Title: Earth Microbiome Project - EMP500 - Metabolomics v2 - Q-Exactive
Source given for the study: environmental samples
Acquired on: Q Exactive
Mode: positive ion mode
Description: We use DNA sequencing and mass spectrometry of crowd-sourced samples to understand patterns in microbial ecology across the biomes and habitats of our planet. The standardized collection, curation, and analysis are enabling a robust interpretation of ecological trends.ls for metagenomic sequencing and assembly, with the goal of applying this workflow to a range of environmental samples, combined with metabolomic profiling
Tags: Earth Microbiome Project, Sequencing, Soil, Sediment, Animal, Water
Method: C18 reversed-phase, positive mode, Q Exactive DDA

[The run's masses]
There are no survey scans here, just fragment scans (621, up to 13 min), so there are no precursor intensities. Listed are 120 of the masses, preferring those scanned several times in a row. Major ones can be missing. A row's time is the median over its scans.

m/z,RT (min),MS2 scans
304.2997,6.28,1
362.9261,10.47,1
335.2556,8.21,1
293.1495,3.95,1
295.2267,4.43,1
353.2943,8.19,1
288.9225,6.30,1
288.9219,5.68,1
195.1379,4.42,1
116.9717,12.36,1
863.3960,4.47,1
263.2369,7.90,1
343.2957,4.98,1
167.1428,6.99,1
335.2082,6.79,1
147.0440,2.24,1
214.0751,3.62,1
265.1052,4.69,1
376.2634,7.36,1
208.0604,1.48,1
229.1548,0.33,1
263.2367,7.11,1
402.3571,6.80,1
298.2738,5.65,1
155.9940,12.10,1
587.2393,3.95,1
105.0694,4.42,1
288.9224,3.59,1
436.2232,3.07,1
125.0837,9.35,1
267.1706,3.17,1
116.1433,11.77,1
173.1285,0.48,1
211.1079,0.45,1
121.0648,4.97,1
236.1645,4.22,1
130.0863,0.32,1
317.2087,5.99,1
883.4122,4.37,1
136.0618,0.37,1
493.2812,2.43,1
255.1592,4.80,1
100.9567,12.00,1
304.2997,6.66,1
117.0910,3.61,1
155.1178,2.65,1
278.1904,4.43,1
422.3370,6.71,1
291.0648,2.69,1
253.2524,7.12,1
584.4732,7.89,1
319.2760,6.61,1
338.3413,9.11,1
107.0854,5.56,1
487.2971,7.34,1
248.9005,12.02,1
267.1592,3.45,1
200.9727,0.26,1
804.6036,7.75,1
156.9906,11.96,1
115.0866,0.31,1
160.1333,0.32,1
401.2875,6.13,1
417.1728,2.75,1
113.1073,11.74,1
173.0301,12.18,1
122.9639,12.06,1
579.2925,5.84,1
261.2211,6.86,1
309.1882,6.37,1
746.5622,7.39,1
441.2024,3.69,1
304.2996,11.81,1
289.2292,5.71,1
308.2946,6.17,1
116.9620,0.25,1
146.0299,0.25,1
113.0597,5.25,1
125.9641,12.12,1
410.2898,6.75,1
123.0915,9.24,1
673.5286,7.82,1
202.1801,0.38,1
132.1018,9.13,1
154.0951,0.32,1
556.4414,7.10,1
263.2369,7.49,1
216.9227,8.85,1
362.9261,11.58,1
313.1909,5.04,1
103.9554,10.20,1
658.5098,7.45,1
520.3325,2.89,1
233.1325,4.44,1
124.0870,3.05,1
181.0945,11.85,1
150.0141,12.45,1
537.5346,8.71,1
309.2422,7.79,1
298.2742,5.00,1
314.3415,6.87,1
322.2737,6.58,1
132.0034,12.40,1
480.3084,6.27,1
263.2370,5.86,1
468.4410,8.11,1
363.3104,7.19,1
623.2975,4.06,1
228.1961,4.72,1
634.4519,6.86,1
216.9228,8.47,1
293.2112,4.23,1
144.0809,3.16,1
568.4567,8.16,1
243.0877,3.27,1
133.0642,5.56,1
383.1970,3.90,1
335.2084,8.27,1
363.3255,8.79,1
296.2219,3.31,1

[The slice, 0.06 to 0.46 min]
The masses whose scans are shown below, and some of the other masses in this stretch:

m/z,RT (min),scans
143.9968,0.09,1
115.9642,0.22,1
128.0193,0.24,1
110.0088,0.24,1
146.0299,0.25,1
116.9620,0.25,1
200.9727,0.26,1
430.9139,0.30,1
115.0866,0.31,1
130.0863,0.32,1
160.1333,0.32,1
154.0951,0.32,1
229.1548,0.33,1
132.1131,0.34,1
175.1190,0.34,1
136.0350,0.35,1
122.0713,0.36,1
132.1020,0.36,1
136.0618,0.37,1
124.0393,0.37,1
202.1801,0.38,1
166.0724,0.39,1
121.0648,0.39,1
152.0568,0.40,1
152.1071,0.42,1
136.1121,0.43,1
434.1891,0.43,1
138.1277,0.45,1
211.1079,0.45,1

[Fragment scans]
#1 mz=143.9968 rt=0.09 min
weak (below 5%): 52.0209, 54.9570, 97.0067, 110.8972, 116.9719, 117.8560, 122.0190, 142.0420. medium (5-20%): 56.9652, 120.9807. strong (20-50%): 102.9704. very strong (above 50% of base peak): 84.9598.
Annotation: Reads as inorganic or metal-containing ion.

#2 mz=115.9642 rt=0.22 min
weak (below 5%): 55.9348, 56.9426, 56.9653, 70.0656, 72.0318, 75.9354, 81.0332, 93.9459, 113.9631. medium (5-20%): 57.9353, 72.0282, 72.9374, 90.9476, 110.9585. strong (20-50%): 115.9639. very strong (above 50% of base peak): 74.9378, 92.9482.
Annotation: Reads as inorganic or metal-containing ion. A better scan would help confirm this.

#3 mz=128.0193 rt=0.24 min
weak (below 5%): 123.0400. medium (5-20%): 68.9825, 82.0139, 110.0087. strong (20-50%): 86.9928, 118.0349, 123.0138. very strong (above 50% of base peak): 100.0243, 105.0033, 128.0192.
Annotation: Probably not a sample metabolite as such: magnesium adduct ion, MgC3H6NO3+.

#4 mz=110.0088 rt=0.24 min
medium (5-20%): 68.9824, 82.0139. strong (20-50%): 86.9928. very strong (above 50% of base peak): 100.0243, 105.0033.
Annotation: Probably not a sample metabolite as such: magnesium adduct ion, MgC3H4NO2+.

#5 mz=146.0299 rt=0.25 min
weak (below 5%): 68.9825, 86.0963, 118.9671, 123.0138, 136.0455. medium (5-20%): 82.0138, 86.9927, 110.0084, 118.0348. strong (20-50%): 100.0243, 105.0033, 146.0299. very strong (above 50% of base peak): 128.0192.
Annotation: Probably not a sample metabolite as such: magnesium adduct ion, MgC3H8NO4+.

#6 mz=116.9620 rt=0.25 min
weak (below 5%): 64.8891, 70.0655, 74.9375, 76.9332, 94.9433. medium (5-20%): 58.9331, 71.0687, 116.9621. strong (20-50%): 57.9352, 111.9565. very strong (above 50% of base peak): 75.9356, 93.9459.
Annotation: Reads as inorganic or metal-containing ion.

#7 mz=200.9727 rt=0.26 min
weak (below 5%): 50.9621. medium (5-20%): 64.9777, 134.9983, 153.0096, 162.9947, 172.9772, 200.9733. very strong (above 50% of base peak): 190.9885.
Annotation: Probably not a sample metabolite as such: calcium adduct ion, CaC8H3NO3+.

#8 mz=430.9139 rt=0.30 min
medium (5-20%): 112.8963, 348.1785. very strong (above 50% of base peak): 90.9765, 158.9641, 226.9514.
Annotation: Reads as salt cluster ion.

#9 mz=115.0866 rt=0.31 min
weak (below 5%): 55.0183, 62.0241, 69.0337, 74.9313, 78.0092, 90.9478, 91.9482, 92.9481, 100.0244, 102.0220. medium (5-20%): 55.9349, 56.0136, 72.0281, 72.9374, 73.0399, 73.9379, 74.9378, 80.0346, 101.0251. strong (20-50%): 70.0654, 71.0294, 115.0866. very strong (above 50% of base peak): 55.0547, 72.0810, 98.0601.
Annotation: Ion C5H11N2O+, likely [M+H]+ of C5H10N2O; structure open.
Structure candidates for C5H10N2O [M+H]+, most likely first:
- 1,3-diazepan-2-one, O=C1NCCCCN1: 0.50
- pyrrolidine-1-carboxamide, NC(=O)N1CCCC1: 0.09
- 4-isocyanatobutan-1-amine, NCCCCN=C=O: 0.05
- none of these: 0.36
Annotated peaks:
- m/z 115.0866 C5H11N2O+ precursor
- m/z 98.0601 C5H8NO+ loss of NH3
- m/z 73.0399 C2H5N2O+ loss of C3H6
- m/z 72.0810 C4H10N+ loss of HNCO
- m/z 70.0654 C4H8N+ loss of CH3NO
- m/z 56.0136 C2H2NO+ loss of C3H9N
- m/z 55.0547 C4H7+ loss of CH4N2O

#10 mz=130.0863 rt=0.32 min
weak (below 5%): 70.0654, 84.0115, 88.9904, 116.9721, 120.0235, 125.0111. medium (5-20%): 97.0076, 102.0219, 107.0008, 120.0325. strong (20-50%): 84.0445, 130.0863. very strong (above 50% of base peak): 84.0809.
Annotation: Composition C6H12NO2+; not identified further. A better scan would help confirm this.
Structure candidates for C6H11NO2 [M+H]+, most likely first:
- Pipecolic acid, O=C(O)C1CCCCN1: 0.20
- none of these: 0.80
Annotated peaks:
- m/z 130.0863 C6H12NO2+ precursor
- m/z 84.0809 C5H10N+ loss of CH2O2
- m/z 84.0445 C4H6NO+ loss of C2H6O

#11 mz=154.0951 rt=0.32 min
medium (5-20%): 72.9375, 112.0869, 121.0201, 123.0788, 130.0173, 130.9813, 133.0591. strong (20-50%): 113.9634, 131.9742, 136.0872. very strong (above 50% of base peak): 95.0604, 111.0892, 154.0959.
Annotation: Ion C5H13N3NaO+, likely [M+Na]+ of C5H13N3O; structure open. This ion alone may not settle the call.
Annotated peaks:
- m/z 154.0959 C5H13N3NaO+ precursor
- m/z 112.0869 C5H10N3+
- m/z 111.0892 C4H12N2Na+ loss of HNCO
- m/z 95.0604 C5H7N2+

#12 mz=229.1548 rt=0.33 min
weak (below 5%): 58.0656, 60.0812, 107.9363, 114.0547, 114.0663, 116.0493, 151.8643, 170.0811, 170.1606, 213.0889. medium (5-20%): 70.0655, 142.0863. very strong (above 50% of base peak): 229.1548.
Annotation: Tentatively Tmap, CC(C(=O)N1CCCC1C(=O)[O-])[N+](C)(C)C (C11H21N2O3, [M]+). Likely class: Carboxylic acids and derivatives.
Structure candidates for C11H20N2O3 [M]+, most likely first:
- Tmap, CC(C(=O)N1CCCC1C(=O)[O-])[N+](C)(C)C: 0.69
- none of these: 0.31
Annotated peaks:
- m/z 229.1548 C11H21N2O3+ precursor
- m/z 170.0811 C8H12NO3+ loss of C3H9N
- m/z 142.0863 C7H12NO2+ loss of C4H9NO
- m/z 116.0493 C8H6N+
- m/z 114.0547 C5H8NO2+ loss of C6H13NO
- m/z 70.0655 C4H8N+ loss of C7H13NO3
- m/z 60.0812 C3H10N+ loss of C8H11NO3
- m/z 58.0656 C3H8N+ loss of C8H13NO3

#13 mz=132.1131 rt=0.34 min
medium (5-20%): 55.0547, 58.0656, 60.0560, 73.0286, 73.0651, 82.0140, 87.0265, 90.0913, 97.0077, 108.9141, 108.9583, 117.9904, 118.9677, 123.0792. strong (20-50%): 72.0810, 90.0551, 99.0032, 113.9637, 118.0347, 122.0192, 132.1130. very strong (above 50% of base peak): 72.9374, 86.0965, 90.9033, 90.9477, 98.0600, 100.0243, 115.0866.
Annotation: Appears at about the same time as scan 9, and together they fit one molecule, C5H10N2O, as [M+H]+ there and [M+NH4]+ here. That would make the ion C5H14N3O+.

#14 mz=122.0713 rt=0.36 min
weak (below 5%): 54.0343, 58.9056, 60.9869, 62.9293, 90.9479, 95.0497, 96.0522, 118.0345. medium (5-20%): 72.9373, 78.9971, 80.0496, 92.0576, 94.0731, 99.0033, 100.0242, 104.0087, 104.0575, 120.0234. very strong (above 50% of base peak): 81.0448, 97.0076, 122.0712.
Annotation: Composition C6H8N3+; not identified further.

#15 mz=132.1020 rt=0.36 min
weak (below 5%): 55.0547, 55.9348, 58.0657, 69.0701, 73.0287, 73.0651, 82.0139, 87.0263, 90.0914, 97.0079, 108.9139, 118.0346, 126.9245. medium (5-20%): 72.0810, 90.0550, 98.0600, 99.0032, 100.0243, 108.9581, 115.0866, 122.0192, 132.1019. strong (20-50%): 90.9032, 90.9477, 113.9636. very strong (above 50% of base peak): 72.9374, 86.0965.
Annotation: Tentatively Leucine, CC(C)CC(N)C(=O)O or a related isomer (C6H13NO2, [M+H]+). Some main peaks are unassigned, so the spectrum may be mixed.

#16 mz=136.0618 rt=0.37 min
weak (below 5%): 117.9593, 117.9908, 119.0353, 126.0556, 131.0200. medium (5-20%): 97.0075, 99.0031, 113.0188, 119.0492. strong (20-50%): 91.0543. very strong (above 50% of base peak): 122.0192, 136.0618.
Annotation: Composition C5H6N5+; not identified further.

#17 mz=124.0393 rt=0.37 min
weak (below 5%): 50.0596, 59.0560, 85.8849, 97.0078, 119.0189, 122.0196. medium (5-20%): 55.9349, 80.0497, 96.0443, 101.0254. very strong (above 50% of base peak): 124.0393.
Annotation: Tentative composition C6H6NO2+.

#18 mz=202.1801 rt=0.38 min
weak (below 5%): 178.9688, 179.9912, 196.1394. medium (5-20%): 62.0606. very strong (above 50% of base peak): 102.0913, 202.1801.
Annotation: [M+H]+ of C11H23NO2, probably 4-Hydroxy-1-(2-hydroxyethyl)-2,2,6,6-tetramethylpiperidine, CC1(C)CC(O)CC(C)(C)N1CCO.
Structure candidates for C11H23NO2 [M+H]+, most likely first:
- 4-Hydroxy-1-(2-hydroxyethyl)-2,2,6,6-tetramethylpiperidine, CC1(C)CC(O)CC(C)(C)N1CCO: 0.77
- 1-(methoxymethyl)-2,2,6,6-tetramethylpiperidin-4-ol, COCN1C(C)(C)CC(O)CC1(C)C: 0.03
- none of these: 0.20
Annotated peaks:
- m/z 202.1801 C11H24NO2+ precursor
- m/z 102.0913 C5H12NO+ loss of C6H12O
- m/z 62.0606 C2H8NO+ loss of C9H16O

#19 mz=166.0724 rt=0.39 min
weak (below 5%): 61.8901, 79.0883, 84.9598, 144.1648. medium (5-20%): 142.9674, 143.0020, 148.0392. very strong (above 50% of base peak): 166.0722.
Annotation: Composition C6H8N5O+; not identified further. A better scan would help confirm this.

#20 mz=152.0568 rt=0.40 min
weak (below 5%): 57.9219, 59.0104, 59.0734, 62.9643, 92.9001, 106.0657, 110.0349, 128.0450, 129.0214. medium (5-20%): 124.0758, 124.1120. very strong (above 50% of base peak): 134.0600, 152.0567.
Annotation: Composition C5H6N5O+; not identified further.

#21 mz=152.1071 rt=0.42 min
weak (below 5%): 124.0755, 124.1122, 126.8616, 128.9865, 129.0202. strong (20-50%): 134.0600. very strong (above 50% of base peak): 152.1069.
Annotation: Composition C9H14NO+; not identified further. A better scan would help confirm this.

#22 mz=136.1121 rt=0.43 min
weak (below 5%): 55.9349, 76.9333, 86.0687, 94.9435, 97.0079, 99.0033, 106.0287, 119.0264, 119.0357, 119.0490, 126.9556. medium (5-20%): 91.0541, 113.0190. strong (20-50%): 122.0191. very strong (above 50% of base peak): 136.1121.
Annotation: Composition C9H14N+; not identified further.

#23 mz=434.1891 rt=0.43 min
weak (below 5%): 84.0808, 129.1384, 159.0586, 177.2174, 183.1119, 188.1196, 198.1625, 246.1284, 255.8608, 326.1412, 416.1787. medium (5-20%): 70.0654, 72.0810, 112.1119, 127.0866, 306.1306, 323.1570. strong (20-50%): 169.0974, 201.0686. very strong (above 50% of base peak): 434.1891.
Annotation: Tentative composition C17H32N5O4S2+.
Annotated peaks:
- m/z 434.1891 C17H32N5O4S2+ precursor
- m/z 416.1787 C17H30N5O3S2+ loss of H2O
- m/z 323.1570 C12H27N4O2S2+ loss of C5H5NO2
- m/z 306.1306 C12H24N3O2S2+ loss of C5H8N2O2
- m/z 201.0686 C8H13N2O2S+
- m/z 183.1119 C9H15N2O2+
- m/z 169.0974 C8H13N2O2+
- m/z 159.0586 C6H11N2OS+
- m/z 129.1384 C7H17N2+
- m/z 127.0866 C6H11N2O+
- m/z 112.1119 C7H14N+
- m/z 84.0808 C5H10N+
- m/z 72.0810 C4H10N+
- m/z 70.0654 C4H8N+

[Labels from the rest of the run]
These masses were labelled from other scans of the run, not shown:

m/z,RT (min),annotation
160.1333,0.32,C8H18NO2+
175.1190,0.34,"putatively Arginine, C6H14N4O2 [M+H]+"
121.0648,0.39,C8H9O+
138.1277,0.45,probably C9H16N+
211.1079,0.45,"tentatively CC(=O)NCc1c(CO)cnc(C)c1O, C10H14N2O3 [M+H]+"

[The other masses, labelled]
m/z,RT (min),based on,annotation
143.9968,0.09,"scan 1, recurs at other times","probably an inorganic or metal-containing ion (perhaps background, or a peak's tail)"
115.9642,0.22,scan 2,probably an inorganic or metal-containing ion
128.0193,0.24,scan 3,probably a magnesium adduct ion
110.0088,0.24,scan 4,probably a magnesium adduct ion
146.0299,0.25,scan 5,probably a magnesium adduct ion
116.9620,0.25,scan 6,probably an inorganic or metal-containing ion
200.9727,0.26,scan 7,probably a calcium adduct ion
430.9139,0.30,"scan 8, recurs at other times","probably a salt cluster ion (perhaps background, or a peak's tail)"
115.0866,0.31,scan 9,probably C5H10N2O [M+H]+
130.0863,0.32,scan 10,probably C6H12NO2+
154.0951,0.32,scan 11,probably C5H13N3O [M+Na]+
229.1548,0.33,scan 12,"tentatively Tmap, C11H21N2O3 [M]+"
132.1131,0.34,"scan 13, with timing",probably [M+NH4]+ of the molecule that gives 115.0866 (C5H10N2O)
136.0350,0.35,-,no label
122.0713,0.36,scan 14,probably C6H8N3+
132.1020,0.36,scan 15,"tentatively Leucine or an isomer, C6H13NO2 [M+H]+ (the spectrum may be mixed)"
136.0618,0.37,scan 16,probably C5H6N5+
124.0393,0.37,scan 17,tentatively C6H6NO2+
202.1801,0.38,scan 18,"likely 4-Hydroxy-1-(2-hydroxyethyl)-2,2,6,6-tetramethylpiperidine, C11H23NO2 [M+H]+, usually a lab contaminant"
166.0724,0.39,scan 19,probably C6H8N5O+
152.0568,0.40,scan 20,probably C5H6N5O+
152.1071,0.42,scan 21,probably C9H14NO+
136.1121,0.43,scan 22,probably C9H14N+
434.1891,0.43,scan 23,tentatively C17H32N5O4S2+

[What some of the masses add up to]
- At 0.31 min, 2 masses probably come from one molecule, C5H10N2O: 115.0866 [M+H]+ and 132.1131 [M+NH4]+.